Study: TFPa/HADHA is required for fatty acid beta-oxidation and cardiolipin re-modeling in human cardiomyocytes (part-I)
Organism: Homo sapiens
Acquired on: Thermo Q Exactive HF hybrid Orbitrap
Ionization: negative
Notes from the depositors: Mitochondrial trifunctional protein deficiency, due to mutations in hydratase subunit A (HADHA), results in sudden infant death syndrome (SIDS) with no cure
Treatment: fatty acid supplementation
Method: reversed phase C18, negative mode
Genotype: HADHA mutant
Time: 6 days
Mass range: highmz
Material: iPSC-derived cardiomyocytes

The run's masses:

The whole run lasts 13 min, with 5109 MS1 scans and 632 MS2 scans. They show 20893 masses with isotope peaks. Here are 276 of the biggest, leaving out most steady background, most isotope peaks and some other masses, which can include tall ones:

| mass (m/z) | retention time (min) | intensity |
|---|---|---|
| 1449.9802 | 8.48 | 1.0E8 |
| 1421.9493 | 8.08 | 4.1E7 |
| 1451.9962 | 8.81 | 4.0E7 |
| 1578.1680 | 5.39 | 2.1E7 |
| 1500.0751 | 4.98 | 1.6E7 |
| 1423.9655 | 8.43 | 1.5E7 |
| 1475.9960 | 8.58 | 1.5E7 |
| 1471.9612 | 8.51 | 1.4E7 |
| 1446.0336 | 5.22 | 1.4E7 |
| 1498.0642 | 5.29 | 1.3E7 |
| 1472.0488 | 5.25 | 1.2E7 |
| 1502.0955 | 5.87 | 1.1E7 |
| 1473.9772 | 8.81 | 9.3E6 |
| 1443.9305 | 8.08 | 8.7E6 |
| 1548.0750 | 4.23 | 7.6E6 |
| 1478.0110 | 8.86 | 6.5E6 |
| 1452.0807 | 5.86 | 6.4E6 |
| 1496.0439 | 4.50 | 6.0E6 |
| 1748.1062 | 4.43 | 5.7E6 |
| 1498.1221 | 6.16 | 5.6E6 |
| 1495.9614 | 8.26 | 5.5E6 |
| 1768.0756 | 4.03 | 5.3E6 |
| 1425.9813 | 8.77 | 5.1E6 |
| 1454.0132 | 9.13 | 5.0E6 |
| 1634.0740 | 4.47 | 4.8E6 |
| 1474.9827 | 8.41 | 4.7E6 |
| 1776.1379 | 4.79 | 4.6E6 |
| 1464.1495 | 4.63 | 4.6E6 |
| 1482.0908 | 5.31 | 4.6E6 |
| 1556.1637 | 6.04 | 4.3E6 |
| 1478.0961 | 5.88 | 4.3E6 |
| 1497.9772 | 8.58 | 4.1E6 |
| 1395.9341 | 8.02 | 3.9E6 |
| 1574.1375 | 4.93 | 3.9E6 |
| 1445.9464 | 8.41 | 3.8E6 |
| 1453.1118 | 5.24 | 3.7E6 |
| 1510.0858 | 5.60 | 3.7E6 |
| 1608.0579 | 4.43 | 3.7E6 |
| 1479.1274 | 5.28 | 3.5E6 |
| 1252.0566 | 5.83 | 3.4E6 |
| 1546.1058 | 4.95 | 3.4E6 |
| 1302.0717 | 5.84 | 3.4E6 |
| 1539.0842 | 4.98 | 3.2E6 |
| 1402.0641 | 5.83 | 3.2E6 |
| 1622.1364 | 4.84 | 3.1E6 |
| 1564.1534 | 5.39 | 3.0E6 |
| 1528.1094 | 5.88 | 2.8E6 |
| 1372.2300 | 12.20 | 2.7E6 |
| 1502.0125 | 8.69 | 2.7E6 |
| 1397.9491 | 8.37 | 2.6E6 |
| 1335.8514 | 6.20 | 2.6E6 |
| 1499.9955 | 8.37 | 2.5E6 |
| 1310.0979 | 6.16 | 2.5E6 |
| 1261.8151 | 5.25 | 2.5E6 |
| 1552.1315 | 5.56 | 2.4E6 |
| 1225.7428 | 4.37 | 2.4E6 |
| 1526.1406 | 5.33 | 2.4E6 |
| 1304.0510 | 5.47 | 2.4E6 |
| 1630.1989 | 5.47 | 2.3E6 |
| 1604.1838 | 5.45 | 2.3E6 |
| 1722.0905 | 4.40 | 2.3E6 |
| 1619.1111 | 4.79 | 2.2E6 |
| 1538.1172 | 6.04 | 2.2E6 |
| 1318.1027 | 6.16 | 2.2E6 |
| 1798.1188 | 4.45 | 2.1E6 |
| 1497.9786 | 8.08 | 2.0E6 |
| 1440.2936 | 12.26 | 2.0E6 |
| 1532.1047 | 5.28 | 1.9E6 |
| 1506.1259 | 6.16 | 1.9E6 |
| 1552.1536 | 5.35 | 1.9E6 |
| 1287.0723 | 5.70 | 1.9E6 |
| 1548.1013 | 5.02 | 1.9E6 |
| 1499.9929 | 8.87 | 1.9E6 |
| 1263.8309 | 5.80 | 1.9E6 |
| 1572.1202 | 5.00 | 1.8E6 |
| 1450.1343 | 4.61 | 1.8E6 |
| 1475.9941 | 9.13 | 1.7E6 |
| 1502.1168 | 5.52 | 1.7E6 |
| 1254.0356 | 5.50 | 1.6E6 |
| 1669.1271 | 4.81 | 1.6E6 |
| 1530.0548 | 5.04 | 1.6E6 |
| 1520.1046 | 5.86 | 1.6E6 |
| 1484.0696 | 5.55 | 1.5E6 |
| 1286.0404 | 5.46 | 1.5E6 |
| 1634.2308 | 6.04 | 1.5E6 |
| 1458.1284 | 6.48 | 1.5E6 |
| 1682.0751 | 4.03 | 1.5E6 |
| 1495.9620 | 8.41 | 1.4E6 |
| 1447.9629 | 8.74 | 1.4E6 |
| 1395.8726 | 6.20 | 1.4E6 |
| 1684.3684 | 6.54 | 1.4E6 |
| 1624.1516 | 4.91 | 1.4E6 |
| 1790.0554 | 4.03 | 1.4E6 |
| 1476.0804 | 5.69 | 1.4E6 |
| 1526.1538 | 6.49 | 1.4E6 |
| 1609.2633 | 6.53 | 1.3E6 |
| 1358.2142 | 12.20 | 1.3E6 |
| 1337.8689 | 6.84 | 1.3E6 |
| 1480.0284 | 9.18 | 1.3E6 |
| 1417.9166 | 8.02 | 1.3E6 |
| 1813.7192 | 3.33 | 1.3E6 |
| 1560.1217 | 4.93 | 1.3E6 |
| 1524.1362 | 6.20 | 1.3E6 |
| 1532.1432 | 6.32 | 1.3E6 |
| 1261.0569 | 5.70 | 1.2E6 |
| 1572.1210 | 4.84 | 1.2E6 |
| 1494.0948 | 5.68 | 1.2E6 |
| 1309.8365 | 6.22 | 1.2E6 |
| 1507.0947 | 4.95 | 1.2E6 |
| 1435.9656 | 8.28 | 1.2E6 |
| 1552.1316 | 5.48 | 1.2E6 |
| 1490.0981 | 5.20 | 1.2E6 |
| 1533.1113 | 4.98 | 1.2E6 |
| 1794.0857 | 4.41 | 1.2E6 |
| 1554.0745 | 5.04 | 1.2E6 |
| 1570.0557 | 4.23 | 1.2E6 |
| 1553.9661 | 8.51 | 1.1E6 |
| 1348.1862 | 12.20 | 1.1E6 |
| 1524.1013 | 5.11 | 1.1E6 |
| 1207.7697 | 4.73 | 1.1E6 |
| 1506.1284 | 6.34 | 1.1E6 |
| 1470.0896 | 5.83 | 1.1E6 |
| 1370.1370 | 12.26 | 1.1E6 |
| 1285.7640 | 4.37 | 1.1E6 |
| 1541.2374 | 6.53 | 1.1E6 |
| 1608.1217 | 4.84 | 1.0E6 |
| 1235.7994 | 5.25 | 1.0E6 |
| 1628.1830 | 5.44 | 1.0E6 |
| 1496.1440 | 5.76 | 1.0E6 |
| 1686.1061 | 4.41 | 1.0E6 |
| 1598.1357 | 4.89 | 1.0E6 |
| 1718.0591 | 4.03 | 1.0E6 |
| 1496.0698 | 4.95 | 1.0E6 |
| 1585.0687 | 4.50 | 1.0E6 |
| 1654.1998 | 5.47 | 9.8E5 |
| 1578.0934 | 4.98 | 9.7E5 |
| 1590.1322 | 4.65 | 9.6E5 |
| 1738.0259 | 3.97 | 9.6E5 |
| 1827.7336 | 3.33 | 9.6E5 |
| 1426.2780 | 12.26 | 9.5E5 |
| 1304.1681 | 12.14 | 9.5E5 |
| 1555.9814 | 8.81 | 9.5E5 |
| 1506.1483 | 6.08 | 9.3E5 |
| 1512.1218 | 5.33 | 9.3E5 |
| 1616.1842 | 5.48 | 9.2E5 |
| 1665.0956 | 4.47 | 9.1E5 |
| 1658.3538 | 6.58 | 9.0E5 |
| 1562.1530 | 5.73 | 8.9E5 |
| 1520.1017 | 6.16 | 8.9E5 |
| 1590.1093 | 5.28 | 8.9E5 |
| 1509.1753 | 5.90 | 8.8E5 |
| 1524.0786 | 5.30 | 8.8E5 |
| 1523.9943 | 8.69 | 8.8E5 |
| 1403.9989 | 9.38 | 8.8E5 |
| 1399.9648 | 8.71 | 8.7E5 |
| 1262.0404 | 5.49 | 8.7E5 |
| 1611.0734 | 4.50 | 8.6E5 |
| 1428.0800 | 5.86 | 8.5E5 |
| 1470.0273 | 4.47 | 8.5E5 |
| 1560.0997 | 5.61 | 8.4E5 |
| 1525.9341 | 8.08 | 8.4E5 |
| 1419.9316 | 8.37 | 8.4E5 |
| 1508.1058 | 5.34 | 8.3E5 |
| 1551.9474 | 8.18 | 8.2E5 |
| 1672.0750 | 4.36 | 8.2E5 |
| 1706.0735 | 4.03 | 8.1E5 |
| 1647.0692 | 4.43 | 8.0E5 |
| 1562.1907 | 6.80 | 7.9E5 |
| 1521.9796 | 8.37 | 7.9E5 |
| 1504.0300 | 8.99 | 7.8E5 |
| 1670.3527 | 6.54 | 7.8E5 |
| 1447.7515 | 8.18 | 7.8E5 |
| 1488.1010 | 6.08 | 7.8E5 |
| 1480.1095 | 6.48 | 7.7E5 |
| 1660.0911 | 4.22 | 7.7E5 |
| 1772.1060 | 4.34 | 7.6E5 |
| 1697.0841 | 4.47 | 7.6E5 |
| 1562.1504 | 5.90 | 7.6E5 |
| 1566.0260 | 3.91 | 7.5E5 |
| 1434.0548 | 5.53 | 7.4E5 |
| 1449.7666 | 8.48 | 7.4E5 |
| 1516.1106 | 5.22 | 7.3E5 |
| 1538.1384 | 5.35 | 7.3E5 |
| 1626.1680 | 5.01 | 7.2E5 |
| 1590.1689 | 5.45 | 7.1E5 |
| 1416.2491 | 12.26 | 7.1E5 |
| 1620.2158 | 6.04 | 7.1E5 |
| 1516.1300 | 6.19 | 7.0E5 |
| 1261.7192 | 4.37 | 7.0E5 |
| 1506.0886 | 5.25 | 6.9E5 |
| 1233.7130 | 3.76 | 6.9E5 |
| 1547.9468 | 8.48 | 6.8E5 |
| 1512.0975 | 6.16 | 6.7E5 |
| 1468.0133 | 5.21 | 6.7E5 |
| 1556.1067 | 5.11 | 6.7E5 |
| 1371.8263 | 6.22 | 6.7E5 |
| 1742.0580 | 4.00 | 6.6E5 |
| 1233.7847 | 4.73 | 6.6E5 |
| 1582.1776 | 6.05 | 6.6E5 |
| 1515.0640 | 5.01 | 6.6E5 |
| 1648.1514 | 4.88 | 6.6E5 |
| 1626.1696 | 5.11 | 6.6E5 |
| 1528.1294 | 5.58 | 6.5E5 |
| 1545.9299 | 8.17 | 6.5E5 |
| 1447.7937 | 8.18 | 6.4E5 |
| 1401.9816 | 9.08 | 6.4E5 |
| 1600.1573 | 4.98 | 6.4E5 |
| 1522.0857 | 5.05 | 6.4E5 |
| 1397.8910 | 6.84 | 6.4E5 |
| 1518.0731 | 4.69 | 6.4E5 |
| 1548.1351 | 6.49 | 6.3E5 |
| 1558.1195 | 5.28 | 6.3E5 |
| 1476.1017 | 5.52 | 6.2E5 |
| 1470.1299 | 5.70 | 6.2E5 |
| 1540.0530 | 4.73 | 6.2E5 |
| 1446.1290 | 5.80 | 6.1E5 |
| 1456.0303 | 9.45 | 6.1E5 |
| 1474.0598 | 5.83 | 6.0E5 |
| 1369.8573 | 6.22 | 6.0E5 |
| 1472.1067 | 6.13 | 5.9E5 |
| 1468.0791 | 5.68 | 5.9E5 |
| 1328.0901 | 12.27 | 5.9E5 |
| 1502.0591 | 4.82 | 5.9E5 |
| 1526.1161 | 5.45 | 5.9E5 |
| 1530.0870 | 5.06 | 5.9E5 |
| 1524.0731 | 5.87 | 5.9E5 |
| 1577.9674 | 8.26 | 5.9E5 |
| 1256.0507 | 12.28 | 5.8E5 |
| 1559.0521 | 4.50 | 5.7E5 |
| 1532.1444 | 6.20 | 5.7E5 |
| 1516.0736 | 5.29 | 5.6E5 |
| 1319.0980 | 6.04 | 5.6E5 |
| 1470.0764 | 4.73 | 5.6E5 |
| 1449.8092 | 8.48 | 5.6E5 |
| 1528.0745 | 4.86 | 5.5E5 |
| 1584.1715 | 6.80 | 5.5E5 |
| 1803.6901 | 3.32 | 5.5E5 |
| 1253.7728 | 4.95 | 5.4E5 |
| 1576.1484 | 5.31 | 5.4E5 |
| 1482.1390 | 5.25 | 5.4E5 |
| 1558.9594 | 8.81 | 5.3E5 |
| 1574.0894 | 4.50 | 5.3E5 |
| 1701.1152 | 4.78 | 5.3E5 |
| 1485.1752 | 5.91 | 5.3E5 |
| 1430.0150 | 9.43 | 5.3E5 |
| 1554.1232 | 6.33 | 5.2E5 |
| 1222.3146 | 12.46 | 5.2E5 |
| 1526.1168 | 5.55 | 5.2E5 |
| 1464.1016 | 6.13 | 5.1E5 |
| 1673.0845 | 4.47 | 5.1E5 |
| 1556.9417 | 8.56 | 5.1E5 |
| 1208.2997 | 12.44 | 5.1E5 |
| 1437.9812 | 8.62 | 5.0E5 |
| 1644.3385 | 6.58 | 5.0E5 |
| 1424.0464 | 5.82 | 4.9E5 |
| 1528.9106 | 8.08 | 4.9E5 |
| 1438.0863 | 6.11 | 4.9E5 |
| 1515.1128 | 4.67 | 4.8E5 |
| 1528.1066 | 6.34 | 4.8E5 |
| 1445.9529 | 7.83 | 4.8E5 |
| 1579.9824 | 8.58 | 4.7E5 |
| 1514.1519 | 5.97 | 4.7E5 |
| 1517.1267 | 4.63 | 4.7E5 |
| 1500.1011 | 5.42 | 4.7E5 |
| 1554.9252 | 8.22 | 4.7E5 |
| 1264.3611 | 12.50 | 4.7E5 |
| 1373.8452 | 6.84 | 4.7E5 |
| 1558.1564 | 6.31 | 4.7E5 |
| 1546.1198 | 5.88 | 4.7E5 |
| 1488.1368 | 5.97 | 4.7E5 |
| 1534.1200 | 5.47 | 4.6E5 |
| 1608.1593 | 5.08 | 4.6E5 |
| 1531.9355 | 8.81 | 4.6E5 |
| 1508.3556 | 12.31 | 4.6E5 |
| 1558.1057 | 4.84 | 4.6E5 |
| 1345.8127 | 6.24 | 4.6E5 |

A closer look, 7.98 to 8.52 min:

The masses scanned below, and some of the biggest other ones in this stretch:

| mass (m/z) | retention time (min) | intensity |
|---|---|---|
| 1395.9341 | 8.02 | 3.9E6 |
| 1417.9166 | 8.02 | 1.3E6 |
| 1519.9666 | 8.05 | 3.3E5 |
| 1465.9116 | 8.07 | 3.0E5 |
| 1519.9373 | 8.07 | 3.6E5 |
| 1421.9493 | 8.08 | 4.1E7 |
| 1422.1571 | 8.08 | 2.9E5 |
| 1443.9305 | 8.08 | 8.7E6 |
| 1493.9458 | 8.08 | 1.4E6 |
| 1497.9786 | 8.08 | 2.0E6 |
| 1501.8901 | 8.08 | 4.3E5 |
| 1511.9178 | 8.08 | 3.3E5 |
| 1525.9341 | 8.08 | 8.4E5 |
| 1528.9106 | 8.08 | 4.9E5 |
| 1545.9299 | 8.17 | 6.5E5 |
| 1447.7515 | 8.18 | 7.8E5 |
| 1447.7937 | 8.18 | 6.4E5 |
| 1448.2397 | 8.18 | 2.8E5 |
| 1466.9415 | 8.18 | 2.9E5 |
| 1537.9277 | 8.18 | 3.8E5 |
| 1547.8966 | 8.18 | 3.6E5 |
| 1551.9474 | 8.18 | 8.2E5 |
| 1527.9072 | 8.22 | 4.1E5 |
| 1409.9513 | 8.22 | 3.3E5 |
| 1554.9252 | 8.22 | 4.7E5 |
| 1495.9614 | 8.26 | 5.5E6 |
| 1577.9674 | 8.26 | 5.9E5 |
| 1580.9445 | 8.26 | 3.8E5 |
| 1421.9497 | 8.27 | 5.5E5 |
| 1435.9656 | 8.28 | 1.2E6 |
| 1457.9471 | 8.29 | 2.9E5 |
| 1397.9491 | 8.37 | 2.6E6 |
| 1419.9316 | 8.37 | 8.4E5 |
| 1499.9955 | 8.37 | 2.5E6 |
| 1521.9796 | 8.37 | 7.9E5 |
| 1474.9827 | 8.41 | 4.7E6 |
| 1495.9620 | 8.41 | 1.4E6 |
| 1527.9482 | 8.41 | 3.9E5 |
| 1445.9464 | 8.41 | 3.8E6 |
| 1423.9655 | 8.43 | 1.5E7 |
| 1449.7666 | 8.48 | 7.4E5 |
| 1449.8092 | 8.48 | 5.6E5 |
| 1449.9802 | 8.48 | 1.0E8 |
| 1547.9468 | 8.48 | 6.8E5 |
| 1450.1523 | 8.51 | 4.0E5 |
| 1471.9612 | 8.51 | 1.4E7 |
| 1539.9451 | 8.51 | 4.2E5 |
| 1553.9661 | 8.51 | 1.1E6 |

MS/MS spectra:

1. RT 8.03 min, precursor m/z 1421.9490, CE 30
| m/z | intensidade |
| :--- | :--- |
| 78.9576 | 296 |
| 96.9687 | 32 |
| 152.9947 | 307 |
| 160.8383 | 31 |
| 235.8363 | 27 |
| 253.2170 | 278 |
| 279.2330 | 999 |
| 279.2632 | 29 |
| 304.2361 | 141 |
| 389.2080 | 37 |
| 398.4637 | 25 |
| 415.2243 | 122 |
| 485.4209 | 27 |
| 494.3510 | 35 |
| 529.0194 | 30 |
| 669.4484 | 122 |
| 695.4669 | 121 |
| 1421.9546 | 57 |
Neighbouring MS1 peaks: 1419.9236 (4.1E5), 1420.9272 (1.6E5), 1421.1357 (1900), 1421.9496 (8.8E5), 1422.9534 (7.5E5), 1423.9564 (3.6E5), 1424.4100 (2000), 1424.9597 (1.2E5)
Ion formula probably C79H139O17P2-. This spectrum alone may not be enough to confirm it.
Assigned peaks:
  1421.9546: C79H139O17P2- precursor
  415.2243: C21H36O6P-
  279.2330: C18H31O2-
  253.2170: C16H29O2-

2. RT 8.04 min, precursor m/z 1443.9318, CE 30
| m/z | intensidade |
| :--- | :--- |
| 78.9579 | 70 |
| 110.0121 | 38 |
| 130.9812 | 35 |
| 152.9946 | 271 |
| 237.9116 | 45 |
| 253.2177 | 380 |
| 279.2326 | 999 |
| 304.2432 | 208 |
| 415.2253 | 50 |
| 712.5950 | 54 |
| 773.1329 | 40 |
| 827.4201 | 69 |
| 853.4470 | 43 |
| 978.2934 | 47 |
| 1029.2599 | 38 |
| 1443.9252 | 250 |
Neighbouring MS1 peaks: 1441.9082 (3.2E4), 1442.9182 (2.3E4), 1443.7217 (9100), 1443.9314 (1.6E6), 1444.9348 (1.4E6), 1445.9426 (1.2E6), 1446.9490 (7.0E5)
Ion formula probably C79H138NaO17P2-. Likely class: Glycerophospholipids. This ion alone may not settle the call.
Assigned peaks:
  1443.9252: C79H138NaO17P2- precursor
  279.2326: C18H31O2-
  253.2177: C16H29O2-

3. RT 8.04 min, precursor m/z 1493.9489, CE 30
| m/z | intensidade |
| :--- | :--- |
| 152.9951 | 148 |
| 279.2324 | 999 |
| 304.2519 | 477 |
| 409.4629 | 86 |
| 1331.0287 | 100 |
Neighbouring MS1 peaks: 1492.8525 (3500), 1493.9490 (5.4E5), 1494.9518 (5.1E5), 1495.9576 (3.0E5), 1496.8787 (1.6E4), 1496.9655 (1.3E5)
Ion formula probably C83H140NaO17P2-. This ion alone may not settle the call.
Assigned peaks:
  279.2324: C18H31O2-

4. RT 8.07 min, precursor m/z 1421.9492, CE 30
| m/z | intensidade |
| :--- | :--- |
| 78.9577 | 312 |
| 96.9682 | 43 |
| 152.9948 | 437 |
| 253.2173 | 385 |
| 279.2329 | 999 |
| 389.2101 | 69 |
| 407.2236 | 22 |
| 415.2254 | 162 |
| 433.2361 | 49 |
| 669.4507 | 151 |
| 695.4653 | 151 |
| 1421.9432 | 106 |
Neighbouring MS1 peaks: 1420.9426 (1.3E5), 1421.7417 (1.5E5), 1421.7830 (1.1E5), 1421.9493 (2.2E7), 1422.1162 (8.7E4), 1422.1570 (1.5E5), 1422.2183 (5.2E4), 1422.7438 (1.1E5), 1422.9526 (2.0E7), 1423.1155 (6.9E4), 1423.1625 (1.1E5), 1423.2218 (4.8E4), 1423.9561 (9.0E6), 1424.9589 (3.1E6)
Likely formula C79H140O17P2 ([M-H]-, ion C79H139O17P2-). Likely class: Glycerophospholipids.
Assigned peaks:
  1421.9432: C79H139O17P2- precursor
  433.2361: C21H38O7P-
  415.2254: C21H36O6P-
  389.2101: C19H34O6P-
  279.2329: C18H31O2-
  253.2173: C16H29O2-
  152.9948: C3H6O5P-

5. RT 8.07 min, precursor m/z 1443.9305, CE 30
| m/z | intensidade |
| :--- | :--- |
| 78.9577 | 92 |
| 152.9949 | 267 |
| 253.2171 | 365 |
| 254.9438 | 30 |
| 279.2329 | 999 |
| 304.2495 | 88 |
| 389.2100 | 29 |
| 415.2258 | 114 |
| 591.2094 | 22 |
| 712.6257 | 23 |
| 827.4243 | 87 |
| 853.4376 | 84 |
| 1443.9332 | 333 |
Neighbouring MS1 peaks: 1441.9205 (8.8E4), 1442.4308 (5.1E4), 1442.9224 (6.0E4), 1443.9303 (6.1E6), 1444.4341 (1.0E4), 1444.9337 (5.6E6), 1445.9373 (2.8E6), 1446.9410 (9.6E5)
Appears at about the same time as scan 4, and together they fit one molecule, C79H140O17P2, as [M-H]- there and [M+Na-2H]- here. So this ion is probably C79H138NaO17P2-.
Assigned peaks:
  1443.9332: C79H138NaO17P2- precursor
  279.2329: C18H31O2-
  253.2171: C16H29O2-

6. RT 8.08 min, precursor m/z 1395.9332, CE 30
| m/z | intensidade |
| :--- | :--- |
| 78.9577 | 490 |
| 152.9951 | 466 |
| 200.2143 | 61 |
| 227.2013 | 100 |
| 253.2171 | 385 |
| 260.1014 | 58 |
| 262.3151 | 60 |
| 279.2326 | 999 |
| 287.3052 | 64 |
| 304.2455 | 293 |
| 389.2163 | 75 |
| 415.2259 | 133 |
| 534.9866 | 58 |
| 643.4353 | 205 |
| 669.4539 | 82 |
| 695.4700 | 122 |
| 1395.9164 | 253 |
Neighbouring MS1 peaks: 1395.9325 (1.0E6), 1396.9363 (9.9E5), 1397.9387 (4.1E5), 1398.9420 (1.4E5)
Ion formula probably C77H137O17P2-.
Assigned peaks:
  279.2326: C18H31O2-
  253.2171: C16H29O2-
  227.2013: C14H27O2-
  152.9951: C3H6O5P-

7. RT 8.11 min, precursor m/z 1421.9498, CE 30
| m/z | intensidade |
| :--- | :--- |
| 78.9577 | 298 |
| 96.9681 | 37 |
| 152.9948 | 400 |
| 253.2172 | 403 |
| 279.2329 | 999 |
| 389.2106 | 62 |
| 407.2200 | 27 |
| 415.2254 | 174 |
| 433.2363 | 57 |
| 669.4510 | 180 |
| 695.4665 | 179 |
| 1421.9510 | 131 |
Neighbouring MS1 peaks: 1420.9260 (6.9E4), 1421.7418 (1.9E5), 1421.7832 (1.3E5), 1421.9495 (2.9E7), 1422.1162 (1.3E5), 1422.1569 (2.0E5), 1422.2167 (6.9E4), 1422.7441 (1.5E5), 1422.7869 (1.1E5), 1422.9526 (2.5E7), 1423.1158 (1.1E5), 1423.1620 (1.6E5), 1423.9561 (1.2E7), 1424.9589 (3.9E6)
Likely formula C79H140O17P2 ([M-H]-, ion C79H139O17P2-).
Assigned peaks:
  1421.9510: C79H139O17P2- precursor
  415.2254: C21H36O6P-
  279.2329: C18H31O2-
  253.2172: C16H29O2-
  152.9948: C3H6O5P-

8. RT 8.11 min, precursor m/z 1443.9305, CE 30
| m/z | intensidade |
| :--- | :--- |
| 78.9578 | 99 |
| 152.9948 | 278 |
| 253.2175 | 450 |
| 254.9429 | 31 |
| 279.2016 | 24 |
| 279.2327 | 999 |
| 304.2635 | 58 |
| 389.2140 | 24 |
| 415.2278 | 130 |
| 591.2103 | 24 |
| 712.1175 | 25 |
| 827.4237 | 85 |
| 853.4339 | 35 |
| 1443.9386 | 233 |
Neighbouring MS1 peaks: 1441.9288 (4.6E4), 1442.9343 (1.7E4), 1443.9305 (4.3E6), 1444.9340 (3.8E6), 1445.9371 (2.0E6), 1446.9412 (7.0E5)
Appears at about the same time as scan 4, and together they fit one molecule, C79H140O17P2, as [M-H]- there and [M+Na-2H]- here. The ion is then C79H138NaO17P2-.
Assigned peaks:
  1443.9386: C79H138NaO17P2- precursor
  415.2278: C28H31O3-
  279.2327: C18H31O2-
  253.2175: C16H29O2-

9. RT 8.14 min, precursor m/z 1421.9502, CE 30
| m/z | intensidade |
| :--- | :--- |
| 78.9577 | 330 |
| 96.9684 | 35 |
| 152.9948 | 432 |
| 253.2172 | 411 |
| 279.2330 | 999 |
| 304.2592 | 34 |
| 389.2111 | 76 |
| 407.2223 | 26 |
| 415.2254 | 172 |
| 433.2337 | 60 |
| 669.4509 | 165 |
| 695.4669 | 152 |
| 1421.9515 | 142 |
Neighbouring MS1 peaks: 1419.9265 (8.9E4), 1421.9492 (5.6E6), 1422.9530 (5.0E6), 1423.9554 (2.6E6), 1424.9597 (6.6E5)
Ion formula probably C79H139O17P2-. This scan alone may not settle the call.
Assigned peaks:
  1421.9515: C79H139O17P2- precursor
  415.2254: C21H36O6P-
  279.2330: C18H31O2-
  253.2172: C16H29O2-
  152.9948: C3H6O5P-

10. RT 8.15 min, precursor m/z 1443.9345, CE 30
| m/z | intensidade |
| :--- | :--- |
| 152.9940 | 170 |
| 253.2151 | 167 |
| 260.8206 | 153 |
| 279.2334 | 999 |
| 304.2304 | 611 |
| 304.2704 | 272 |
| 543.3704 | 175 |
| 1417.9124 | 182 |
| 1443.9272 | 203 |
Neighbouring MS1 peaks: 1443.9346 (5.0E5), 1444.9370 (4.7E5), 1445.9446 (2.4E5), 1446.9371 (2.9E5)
Comes out with scan 4, and the two masses fit one molecule, C79H140O17P2, as [M-H]- there and [M+Na-2H]- here. The ion is then C79H138NaO17P2-.
Assigned peaks:
  1443.9272: C79H138NaO17P2- precursor
  279.2334: C18H31O2-
  253.2151: C14H30NaO2-
  152.9940: CH7NaO5P-

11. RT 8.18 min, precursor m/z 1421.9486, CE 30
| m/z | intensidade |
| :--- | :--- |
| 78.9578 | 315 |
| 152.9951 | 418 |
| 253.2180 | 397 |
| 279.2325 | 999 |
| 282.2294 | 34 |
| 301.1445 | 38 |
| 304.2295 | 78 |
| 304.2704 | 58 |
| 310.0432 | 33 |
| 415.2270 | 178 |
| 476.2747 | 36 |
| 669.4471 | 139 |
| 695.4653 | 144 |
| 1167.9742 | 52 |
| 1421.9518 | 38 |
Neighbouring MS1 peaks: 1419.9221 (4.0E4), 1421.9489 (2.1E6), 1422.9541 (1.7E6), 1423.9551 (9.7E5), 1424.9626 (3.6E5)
Likely formula C79H140O17P2 ([M-H]-, ion C79H139O17P2-).
Assigned peaks:
  1421.9518: C79H139O17P2- precursor
  279.2325: C18H31O2-
  253.2180: C16H29O2-
  152.9951: C3H6O5P-

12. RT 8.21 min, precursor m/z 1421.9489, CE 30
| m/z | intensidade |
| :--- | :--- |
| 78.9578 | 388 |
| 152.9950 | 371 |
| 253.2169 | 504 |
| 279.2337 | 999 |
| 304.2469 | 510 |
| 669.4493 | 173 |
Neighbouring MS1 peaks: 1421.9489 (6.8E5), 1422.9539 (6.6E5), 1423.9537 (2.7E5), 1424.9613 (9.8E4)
Ion formula probably C79H139O17P2-. Likely class: Glycerophospholipids. This scan alone may not settle the call.
Assigned peaks:
  279.2337: C18H31O2-
  253.2169: C16H29O2-
  152.9950: C3H6O5P-

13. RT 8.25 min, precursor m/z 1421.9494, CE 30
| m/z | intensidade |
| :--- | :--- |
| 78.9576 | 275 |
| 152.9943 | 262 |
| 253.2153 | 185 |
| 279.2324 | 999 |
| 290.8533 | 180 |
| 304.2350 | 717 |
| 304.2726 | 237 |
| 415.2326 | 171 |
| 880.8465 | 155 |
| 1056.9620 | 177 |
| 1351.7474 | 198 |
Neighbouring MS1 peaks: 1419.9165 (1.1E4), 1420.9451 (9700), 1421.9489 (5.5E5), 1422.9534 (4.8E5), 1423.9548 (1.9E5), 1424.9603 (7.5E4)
Ion formula probably C79H139O17P2-. This scan alone may not settle the call.

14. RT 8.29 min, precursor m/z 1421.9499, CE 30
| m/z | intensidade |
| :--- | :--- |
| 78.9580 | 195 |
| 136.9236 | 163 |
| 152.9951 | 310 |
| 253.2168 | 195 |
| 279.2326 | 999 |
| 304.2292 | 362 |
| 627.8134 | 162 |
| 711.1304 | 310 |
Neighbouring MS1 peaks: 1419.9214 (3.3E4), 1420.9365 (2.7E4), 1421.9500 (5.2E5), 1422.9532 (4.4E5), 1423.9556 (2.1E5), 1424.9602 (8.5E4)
Ion formula probably C79H139O17P2-. This scan alone may not settle the call.
Assigned peaks:
  279.2326: C18H31O2-
  253.2168: C16H29O2-
  152.9951: C3H6O5P-

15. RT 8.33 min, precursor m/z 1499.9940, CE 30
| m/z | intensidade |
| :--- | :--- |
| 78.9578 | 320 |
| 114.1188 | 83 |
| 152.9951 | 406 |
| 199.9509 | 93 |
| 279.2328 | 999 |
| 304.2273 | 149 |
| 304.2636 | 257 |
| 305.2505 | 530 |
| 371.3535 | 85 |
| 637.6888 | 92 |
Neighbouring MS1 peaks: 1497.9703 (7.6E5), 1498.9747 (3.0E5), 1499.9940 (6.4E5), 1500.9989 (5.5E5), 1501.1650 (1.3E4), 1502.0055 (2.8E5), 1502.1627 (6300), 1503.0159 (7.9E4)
A weak lead: CL 76:10, C85H146O17P2, [M-H]-. This scan alone may not settle the call.
Assigned peaks:
  371.3535: C23H47O3-
  279.2328: C18H31O2-
  152.9951: C3H6O5P-

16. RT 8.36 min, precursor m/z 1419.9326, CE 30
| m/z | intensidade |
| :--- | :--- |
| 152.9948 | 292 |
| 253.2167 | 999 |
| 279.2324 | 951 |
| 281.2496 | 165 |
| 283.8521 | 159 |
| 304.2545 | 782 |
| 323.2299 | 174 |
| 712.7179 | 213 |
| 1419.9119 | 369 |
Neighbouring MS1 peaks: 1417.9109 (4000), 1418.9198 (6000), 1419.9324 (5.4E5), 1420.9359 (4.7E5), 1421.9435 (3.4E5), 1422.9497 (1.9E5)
A weak lead: CL 68:5, C77H140O17P2, [M+Na-2H]-. This ion alone may not settle the call.
Assigned peaks:
  279.2324: C18H31O2-
  253.2167: C16H29O2-

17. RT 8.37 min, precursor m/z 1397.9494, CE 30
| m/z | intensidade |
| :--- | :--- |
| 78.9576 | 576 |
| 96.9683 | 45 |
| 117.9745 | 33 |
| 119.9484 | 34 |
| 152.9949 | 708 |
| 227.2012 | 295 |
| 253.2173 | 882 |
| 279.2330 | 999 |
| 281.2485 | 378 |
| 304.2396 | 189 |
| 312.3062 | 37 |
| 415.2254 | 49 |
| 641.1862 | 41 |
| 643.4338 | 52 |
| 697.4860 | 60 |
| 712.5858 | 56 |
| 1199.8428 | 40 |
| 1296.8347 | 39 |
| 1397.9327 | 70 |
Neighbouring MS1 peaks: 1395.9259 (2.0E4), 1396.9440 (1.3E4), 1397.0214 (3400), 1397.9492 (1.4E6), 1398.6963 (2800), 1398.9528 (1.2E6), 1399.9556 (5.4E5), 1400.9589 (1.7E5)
Elutes with scan 16, and the two masses fit one molecule, C77H140O17P2, as [M+Na-2H]- there and [M-H]- here. A weak lead: CL 68:5, C77H140O17P2, [M-H]-.
Assigned peaks:
  1397.9327: C77H139O17P2- precursor
  415.2254: C21H36O6P-
  304.2396: C20H32O2-•
  279.2330: C18H31O2-
  253.2173: C16H29O2-
  227.2012: C14H27O2-
  152.9949: C3H6O5P-

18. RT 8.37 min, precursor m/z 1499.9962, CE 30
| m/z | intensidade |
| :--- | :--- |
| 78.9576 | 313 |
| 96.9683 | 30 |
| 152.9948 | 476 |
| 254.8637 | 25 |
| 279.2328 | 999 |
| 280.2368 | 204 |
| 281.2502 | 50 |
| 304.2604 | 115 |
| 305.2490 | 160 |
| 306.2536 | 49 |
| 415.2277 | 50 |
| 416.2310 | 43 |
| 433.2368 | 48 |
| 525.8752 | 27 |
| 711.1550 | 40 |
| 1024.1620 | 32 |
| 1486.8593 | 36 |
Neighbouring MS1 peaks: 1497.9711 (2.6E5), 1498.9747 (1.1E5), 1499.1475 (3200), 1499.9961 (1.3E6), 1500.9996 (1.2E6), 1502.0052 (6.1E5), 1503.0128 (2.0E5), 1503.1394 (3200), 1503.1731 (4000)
A weak lead: CL 76:10, C85H146O17P2, [M-H]-. This scan alone may not settle the call.
Assigned peaks:
  415.2277: C28H31O3-
  305.2490: C20H33O2-
  279.2328: C18H31O2-
  152.9948: C3H6O5P-

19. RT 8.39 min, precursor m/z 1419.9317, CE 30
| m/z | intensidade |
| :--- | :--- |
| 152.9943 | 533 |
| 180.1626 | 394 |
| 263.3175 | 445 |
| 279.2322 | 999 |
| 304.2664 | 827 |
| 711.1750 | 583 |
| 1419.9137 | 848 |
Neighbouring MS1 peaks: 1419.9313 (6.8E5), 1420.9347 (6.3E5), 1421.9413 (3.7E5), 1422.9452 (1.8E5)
Ion formula probably C77H138NaO17P2-. This ion alone may not settle the call.

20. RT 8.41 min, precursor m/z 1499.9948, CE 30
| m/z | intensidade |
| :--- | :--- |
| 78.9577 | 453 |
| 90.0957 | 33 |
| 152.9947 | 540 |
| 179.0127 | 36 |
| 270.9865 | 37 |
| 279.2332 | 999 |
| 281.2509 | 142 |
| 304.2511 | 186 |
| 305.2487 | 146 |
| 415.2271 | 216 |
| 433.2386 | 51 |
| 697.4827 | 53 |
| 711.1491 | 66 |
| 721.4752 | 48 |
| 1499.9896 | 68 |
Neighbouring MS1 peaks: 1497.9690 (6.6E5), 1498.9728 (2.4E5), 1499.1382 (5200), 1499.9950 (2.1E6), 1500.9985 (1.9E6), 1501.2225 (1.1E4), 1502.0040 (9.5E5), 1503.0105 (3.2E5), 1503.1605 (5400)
A weak lead: CL 76:10, C85H146O17P2, [M-H]-. This scan alone may not settle the call.
Assigned peaks:
  1499.9896: C85H145O17P2- precursor
  433.2386: C28H33O4-
  305.2487: C20H33O2-
  279.2332: C18H31O2-

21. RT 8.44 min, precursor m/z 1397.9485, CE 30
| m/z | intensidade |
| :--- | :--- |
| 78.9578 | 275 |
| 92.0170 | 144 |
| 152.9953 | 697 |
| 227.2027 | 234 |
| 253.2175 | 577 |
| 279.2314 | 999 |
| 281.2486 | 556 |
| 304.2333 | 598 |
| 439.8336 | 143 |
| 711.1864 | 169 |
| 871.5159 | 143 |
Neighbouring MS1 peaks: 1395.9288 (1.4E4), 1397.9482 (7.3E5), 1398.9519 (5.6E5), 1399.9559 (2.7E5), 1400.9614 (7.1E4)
Appears at about the same time as scan 16, and together they fit one molecule, C77H140O17P2, as [M+Na-2H]- there and [M-H]- here. The ion is then C77H139O17P2-.
Assigned peaks:
  253.2175: C16H29O2-
  152.9953: C3H6O5P-

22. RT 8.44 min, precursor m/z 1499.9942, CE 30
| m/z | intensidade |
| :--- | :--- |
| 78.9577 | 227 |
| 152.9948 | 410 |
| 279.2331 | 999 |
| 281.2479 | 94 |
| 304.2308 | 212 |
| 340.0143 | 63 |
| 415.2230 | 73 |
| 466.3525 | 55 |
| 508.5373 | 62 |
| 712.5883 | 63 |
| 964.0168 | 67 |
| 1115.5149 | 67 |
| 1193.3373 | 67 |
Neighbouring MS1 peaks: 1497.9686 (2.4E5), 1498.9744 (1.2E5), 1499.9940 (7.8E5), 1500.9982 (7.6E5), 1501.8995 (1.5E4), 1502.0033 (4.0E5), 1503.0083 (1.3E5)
Ion formula probably C85H145O17P2-. This scan alone may not settle the call.
Assigned peaks:
  279.2331: C18H31O2-
  152.9948: C3H6O5P-

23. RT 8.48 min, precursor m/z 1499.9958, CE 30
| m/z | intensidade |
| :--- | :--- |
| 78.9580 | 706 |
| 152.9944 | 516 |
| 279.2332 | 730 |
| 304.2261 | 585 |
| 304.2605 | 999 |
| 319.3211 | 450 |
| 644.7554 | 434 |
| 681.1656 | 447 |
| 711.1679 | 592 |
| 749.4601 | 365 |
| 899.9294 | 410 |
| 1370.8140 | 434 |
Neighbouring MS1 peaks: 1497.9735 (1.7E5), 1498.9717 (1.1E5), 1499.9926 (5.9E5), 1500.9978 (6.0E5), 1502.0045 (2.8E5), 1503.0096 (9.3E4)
Ion formula probably C85H145O17P2-.

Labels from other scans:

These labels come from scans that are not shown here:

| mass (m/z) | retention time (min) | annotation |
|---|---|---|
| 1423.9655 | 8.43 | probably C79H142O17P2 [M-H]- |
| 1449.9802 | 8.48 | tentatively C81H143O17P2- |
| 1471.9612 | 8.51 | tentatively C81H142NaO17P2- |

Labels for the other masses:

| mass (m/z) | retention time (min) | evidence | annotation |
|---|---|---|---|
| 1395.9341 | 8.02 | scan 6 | tentatively C77H137O17P2- |
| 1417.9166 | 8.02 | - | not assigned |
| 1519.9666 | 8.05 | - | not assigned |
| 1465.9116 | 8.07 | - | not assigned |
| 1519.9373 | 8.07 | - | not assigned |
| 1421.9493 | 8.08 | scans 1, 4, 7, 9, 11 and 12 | probably C79H140O17P2 [M-H]- |
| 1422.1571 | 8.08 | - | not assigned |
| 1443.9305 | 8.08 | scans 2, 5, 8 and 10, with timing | probably [M+Na-2H]- of the molecule that gives 1421.9493 (C79H140O17P2) |
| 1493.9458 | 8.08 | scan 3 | tentatively C83H140NaO17P2- |
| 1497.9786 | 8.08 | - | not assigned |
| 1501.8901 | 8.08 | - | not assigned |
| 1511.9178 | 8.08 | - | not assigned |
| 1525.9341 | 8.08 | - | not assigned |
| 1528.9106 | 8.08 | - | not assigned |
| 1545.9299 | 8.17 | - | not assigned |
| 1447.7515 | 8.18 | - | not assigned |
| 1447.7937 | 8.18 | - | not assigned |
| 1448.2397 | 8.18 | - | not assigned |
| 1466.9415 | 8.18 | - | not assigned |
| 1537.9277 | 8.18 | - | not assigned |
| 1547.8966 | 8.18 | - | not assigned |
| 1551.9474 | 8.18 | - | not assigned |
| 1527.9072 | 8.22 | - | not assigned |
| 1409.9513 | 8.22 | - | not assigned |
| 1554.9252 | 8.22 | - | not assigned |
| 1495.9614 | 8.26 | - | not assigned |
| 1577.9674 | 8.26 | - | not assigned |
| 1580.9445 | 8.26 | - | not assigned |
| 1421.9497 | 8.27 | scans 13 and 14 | tentatively C79H139O17P2- |
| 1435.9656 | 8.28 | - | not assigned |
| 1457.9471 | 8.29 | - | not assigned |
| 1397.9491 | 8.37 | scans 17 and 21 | tentatively CL 68:5, C77H140O17P2 [M-H]- |
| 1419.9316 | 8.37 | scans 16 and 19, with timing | probably [M+Na-2H]- of the molecule that gives 1397.9491 (tentatively CL 68:5) |
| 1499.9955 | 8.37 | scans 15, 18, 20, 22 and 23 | tentatively CL 76:10, C85H146O17P2 [M-H]- |
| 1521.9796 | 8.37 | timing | probably [M+Na-2H]- of the molecule that gives 1499.9955 (tentatively CL 76:10) |
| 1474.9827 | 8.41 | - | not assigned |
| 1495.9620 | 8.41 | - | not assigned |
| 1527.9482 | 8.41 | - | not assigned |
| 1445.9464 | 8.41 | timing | probably [M+Na-2H]- of the molecule that gives 1423.9655 (C79H142O17P2) |
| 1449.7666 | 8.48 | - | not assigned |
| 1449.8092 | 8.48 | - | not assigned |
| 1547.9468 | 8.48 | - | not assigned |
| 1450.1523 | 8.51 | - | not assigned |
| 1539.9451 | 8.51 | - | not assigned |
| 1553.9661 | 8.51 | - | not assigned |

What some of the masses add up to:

- At 8.08 min, 2 masses probably come from one molecule, C79H140O17P2: 1421.9493 [M-H]- and 1443.9305 [M+Na-2H]-.
- At 8.37 min, 2 masses probably come from one molecule, tentatively CL 68:5 (C77H140O17P2): 1397.9491 [M-H]- and 1419.9316 [M+Na-2H]-.
- At 8.37 min, 2 masses probably come from one molecule, tentatively CL 76:10 (C85H146O17P2): 1499.9955 [M-H]- and 1521.9796 [M+Na-2H]-.
- At 8.43 min, 2 masses probably come from one molecule, C79H142O17P2: 1423.9655 [M-H]- and 1445.9464 [M+Na-2H]-.